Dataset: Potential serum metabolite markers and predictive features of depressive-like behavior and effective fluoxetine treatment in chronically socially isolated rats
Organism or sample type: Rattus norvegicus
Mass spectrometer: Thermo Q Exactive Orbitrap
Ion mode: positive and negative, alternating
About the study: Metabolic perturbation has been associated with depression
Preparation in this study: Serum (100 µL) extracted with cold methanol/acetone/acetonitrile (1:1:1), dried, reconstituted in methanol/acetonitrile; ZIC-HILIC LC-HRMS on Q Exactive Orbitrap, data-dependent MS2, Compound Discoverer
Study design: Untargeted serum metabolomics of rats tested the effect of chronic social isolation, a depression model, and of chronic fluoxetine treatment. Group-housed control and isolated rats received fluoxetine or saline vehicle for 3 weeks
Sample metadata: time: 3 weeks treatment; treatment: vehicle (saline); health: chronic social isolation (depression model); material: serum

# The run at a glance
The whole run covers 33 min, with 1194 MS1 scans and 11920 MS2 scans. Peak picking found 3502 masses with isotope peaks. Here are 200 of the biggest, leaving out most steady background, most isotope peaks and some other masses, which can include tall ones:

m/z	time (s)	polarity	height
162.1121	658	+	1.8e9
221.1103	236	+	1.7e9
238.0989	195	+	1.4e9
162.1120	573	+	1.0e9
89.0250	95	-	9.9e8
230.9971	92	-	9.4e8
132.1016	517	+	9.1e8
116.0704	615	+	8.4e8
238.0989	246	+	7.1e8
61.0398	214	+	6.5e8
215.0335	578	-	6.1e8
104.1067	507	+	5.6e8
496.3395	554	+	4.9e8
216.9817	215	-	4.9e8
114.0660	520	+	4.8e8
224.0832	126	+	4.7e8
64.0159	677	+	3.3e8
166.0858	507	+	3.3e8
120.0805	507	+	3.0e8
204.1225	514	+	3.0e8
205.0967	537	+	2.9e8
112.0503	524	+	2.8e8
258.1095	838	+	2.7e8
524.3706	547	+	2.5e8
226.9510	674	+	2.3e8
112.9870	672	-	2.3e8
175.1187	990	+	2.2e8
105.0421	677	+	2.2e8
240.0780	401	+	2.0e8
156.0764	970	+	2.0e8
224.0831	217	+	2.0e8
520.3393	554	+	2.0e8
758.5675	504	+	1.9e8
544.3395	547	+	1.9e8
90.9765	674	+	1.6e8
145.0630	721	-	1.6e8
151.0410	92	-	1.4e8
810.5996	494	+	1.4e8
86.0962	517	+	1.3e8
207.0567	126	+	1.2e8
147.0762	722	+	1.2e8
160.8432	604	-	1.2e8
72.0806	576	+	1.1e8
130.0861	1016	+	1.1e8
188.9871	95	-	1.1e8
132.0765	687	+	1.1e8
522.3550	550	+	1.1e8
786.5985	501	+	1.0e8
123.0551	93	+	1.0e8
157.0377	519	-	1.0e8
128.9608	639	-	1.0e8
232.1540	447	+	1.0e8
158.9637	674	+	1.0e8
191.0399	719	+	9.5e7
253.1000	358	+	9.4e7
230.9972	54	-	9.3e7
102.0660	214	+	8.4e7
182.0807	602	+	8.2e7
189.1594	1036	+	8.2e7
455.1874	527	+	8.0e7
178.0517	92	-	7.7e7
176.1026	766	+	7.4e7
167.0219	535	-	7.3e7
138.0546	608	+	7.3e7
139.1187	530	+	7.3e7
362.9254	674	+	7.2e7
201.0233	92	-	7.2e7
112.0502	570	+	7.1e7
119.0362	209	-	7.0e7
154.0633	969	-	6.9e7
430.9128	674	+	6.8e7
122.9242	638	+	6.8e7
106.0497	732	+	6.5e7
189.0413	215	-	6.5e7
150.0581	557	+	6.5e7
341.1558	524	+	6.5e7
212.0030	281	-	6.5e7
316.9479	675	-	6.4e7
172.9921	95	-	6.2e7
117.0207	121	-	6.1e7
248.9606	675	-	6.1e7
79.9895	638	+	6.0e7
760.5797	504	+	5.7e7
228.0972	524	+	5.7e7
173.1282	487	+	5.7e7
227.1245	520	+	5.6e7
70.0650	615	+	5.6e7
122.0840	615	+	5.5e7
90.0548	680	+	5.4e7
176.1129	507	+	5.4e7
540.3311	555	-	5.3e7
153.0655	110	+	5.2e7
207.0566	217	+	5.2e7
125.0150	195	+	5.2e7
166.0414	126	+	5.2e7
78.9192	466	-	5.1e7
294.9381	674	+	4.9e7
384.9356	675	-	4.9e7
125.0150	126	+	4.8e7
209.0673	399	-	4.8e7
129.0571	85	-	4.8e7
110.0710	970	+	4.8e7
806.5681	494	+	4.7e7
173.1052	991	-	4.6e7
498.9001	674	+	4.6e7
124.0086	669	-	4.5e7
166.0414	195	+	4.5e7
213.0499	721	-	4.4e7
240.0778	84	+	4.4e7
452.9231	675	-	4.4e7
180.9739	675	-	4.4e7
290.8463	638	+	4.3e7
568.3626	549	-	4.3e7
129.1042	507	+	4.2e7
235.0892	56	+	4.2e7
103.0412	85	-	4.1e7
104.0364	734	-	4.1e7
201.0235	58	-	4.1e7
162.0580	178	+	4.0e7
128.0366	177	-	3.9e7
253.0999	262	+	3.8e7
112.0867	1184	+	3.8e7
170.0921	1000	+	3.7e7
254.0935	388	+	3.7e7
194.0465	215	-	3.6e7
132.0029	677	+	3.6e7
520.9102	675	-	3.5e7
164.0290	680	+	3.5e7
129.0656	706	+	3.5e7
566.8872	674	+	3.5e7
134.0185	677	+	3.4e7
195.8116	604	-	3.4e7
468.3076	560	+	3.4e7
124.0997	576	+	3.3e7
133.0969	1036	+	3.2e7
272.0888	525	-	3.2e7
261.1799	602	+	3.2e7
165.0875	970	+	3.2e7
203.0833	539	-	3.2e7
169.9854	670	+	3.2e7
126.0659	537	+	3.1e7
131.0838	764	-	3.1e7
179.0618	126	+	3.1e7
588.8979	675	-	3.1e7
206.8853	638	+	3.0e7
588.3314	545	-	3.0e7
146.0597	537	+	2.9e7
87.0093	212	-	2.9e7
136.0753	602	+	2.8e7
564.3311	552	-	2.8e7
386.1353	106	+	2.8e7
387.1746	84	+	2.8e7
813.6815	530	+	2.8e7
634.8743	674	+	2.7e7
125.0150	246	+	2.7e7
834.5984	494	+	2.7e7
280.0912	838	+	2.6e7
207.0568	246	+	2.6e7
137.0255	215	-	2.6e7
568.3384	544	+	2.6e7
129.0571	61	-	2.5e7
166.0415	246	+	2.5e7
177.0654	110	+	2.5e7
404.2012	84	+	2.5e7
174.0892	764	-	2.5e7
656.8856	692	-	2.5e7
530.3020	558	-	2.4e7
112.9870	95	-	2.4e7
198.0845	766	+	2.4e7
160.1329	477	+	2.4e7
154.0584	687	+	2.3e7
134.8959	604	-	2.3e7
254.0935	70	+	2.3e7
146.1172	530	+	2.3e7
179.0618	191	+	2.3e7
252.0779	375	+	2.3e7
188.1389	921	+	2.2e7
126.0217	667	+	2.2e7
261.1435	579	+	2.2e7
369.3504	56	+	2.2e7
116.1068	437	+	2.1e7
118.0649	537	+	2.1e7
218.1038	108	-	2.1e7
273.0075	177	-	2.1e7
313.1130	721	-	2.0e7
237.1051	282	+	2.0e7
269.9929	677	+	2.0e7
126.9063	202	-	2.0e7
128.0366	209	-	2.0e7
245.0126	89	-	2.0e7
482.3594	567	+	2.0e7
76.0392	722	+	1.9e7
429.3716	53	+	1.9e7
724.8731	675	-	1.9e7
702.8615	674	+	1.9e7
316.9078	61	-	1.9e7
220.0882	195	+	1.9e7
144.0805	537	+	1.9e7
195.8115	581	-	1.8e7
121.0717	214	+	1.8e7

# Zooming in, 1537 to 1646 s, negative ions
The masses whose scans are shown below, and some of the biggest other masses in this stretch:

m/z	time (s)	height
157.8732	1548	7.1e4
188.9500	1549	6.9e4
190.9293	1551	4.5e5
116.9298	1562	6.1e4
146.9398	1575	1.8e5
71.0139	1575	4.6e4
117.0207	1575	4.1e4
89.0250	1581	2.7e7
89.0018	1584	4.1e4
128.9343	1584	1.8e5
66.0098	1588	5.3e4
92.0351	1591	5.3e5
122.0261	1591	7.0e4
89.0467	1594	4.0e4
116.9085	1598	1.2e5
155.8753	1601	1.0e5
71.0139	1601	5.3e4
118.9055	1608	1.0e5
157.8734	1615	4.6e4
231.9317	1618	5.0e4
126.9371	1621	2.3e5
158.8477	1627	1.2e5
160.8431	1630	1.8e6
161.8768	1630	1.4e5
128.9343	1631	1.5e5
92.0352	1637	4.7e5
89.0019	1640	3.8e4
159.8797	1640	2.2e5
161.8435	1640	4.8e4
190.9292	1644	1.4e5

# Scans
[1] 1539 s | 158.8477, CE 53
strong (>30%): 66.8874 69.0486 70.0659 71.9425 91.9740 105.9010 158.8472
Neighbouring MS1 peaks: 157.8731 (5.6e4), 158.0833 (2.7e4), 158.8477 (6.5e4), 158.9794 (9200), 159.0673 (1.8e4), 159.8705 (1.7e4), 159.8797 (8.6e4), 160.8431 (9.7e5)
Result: Likely inorganic or metal-containing ion.

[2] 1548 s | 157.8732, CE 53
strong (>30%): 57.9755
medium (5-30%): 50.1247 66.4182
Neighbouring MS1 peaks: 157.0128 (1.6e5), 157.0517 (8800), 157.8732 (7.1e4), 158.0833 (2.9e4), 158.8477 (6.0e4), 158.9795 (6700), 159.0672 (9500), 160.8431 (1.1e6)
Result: Likely inorganic or metal-containing ion. A better scan would help confirm this.

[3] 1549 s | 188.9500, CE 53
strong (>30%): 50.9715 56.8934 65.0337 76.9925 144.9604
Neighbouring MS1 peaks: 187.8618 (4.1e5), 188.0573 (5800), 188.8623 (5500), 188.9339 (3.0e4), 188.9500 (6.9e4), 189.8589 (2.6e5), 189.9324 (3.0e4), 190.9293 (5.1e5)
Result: Likely inorganic or metal-containing ion.

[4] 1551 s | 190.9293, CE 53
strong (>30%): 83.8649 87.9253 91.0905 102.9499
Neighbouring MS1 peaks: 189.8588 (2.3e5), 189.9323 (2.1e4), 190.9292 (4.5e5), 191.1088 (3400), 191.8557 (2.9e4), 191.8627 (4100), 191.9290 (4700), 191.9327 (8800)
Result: Likely inorganic or metal-containing ion.

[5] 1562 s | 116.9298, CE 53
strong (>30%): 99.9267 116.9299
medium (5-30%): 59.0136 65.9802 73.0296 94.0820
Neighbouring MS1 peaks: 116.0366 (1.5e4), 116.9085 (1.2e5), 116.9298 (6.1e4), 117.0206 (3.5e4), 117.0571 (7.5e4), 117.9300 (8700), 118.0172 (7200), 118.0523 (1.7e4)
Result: Not annotated. The spectrum may be mixed.

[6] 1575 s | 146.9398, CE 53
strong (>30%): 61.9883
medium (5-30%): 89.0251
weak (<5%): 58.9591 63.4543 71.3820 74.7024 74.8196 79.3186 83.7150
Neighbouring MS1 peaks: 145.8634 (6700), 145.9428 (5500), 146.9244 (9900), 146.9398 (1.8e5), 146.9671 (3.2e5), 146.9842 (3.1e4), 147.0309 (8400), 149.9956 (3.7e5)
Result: Likely inorganic or metal-containing ion. A better scan would help confirm this. The spectrum may be mixed.

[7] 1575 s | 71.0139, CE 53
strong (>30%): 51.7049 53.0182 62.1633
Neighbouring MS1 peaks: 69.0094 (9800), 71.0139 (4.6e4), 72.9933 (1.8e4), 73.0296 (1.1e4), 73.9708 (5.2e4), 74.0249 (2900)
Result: Tentative composition C3H3O2-. Another ion of the same compound would help confirm this. Much of the strong signal is not assigned to this ion.

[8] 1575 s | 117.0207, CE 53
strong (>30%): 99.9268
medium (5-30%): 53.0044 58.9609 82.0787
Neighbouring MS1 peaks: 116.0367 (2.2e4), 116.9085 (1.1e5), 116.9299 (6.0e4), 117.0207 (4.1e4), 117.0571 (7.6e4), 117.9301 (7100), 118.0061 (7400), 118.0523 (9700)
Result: Likely inorganic or metal-containing ion. The spectrum may be mixed.

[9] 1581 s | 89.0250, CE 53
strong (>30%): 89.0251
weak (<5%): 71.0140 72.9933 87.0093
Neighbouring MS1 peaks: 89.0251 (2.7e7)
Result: C3H5O3-; most likely C3H6O3 as [M-H]-. No structure assigned.
Peak formulas, by exact mass: 71.0140: C3H3O2- | 72.9933: C2HO3- | 89.0251: C3H5O3- (precursor)
Ranked candidates for C3H6O3 [M-H]-: 17% Lactic acid, CC(O)C(=O)O | 8% 1,1-dihydroxypropan-2-one, CC(=O)C(O)O | 6% Dihydroxyacetone, O=C(CO)CO | 5% prop-2-ene-1,1,2-triol, C=C(O)C(O)O | 4% 3,3-dihydroxypropanal, O=CCC(O)O | 60% not listed

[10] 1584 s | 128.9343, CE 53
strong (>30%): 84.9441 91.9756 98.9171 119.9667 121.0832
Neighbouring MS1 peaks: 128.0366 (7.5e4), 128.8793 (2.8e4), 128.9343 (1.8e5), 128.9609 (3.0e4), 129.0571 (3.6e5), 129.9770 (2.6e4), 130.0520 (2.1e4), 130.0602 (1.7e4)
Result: Likely inorganic or metal-containing ion. The spectrum may be mixed.

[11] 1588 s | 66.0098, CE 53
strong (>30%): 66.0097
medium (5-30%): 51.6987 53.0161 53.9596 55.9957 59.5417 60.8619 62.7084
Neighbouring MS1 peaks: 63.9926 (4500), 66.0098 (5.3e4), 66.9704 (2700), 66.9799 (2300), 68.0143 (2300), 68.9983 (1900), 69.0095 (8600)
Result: Tentative composition C2N3-.

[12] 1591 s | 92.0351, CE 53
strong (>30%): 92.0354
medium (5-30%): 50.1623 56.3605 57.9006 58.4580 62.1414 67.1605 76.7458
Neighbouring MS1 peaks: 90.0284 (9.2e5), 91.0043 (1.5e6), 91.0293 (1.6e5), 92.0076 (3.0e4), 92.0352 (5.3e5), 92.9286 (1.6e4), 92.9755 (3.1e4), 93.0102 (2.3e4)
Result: Composition C2H6NO3-; not identified further. A better scan would help confirm this.

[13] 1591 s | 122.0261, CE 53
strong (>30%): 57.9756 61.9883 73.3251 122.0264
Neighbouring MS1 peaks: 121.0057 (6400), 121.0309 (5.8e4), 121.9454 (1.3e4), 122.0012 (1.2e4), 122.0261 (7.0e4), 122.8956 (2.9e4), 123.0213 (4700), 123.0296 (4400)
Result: Likely inorganic or metal-containing ion. A better scan would help confirm this.

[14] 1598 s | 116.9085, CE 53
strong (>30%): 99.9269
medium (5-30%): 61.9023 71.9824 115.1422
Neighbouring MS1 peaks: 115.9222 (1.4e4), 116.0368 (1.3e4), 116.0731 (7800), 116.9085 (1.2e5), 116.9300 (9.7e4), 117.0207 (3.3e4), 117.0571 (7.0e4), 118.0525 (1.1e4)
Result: Likely inorganic or metal-containing ion. The spectrum may be mixed.

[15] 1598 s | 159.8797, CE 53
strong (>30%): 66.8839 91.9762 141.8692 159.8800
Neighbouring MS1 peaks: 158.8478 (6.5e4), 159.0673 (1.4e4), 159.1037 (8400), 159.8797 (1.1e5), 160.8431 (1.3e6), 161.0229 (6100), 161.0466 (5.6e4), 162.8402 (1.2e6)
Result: Likely inorganic or metal-containing ion. A better scan would help confirm this.

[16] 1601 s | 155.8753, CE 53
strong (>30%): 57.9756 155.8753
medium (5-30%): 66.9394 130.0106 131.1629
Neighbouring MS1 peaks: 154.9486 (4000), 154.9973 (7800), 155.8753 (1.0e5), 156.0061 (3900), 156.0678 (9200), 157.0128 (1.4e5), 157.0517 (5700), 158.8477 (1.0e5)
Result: Likely inorganic or metal-containing ion.

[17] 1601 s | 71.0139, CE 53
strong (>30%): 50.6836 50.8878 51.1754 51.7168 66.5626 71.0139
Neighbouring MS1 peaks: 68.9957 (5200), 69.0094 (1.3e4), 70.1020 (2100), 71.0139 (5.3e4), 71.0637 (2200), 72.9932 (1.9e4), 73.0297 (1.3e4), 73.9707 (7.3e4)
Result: Tentative composition C3H3O2-. Another ion of the same compound would help confirm this. Much of the strong signal is not assigned to this ion.

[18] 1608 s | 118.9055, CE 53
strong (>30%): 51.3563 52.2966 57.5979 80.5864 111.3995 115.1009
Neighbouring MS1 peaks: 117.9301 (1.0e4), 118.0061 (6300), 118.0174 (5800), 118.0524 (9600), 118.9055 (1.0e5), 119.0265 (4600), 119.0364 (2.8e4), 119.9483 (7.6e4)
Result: Likely inorganic or metal-containing ion. A better scan would help confirm this.

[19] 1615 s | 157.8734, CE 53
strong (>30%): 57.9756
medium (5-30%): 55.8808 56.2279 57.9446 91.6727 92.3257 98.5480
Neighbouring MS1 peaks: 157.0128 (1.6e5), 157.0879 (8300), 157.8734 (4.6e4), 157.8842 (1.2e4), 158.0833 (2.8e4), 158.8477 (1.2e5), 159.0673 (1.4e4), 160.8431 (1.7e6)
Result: Likely inorganic or metal-containing ion. A better scan would help confirm this. The spectrum may be mixed.

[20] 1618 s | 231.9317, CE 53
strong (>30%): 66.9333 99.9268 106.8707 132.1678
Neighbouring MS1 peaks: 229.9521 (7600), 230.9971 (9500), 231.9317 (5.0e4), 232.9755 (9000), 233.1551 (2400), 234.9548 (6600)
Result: Likely inorganic or metal-containing ion.

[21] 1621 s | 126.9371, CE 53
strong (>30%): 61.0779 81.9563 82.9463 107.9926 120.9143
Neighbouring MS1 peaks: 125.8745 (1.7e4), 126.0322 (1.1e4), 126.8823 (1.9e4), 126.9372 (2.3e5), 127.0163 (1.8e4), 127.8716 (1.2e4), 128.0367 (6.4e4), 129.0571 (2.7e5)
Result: Likely inorganic or metal-containing ion.

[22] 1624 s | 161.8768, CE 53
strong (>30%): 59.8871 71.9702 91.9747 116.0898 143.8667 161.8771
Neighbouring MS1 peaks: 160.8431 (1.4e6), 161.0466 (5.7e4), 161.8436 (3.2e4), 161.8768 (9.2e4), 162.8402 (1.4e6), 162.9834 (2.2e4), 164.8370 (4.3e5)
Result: Likely inorganic or metal-containing ion.

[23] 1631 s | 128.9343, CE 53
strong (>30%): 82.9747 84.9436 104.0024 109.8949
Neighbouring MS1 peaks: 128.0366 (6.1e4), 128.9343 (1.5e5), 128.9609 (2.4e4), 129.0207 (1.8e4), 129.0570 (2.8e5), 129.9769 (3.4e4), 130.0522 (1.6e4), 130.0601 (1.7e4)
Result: Likely inorganic or metal-containing ion. The spectrum may be mixed.

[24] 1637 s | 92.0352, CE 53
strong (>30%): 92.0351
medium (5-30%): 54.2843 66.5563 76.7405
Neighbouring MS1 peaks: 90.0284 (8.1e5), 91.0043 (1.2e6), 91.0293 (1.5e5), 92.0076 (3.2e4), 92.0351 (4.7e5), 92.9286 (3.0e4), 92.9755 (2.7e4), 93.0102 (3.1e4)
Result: Tentative composition C2H6NO3-. A better scan would help confirm this.

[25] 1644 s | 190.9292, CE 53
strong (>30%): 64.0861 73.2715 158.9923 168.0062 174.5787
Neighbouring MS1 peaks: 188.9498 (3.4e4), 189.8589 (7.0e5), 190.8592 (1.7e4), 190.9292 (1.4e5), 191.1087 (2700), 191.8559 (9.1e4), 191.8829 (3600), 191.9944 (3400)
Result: Likely inorganic or metal-containing ion. A better scan would help confirm this.

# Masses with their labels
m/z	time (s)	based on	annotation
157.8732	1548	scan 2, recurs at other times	probably an inorganic or metal-containing ion (perhaps background, or a peak's tail)
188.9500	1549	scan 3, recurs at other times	probably an inorganic or metal-containing ion (perhaps background, or a peak's tail)
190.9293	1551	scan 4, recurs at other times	probably an inorganic or metal-containing ion (perhaps background, or a peak's tail)
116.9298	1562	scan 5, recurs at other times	unknown (perhaps background, or a peak's tail)
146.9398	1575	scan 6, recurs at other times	probably an inorganic or metal-containing ion (perhaps background, or a peak's tail)
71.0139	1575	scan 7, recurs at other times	tentatively C3H3O2- (the spectrum may be mixed) (perhaps background, or a peak's tail)
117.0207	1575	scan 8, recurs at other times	probably an inorganic or metal-containing ion (perhaps background, or a peak's tail)
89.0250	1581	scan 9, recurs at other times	probably C3H6O3 [M-H]- (perhaps background, or a peak's tail)
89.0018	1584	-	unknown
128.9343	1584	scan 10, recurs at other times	probably an inorganic or metal-containing ion (perhaps background, or a peak's tail)
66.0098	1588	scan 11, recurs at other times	tentatively C2N3- (perhaps background, or a peak's tail)
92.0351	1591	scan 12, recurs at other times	probably C2H6NO3- (perhaps background, or a peak's tail)
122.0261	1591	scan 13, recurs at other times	probably an inorganic or metal-containing ion (perhaps background, or a peak's tail)
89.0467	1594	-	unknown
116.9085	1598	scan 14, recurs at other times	probably an inorganic or metal-containing ion (perhaps background, or a peak's tail)
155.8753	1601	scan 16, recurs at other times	probably an inorganic or metal-containing ion (perhaps background, or a peak's tail)
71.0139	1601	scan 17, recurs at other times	tentatively C3H3O2- (the spectrum may be mixed) (perhaps background, or a peak's tail)
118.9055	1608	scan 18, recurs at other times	probably an inorganic or metal-containing ion (perhaps background, or a peak's tail)
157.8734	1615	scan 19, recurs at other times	probably an inorganic or metal-containing ion (perhaps background, or a peak's tail)
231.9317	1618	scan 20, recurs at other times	probably an inorganic or metal-containing ion (perhaps background, or a peak's tail)
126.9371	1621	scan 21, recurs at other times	probably an inorganic or metal-containing ion (perhaps background, or a peak's tail)
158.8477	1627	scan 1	probably an inorganic or metal-containing ion
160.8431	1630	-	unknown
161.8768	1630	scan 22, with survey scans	probably an isotope peak of 159.8797
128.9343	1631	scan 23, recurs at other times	probably an inorganic or metal-containing ion (perhaps background, or a peak's tail)
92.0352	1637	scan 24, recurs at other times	tentatively C2H6NO3- (perhaps background, or a peak's tail)
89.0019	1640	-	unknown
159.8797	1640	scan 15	probably an inorganic or metal-containing ion
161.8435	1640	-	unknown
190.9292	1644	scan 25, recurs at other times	probably an inorganic or metal-containing ion (perhaps background, or a peak's tail)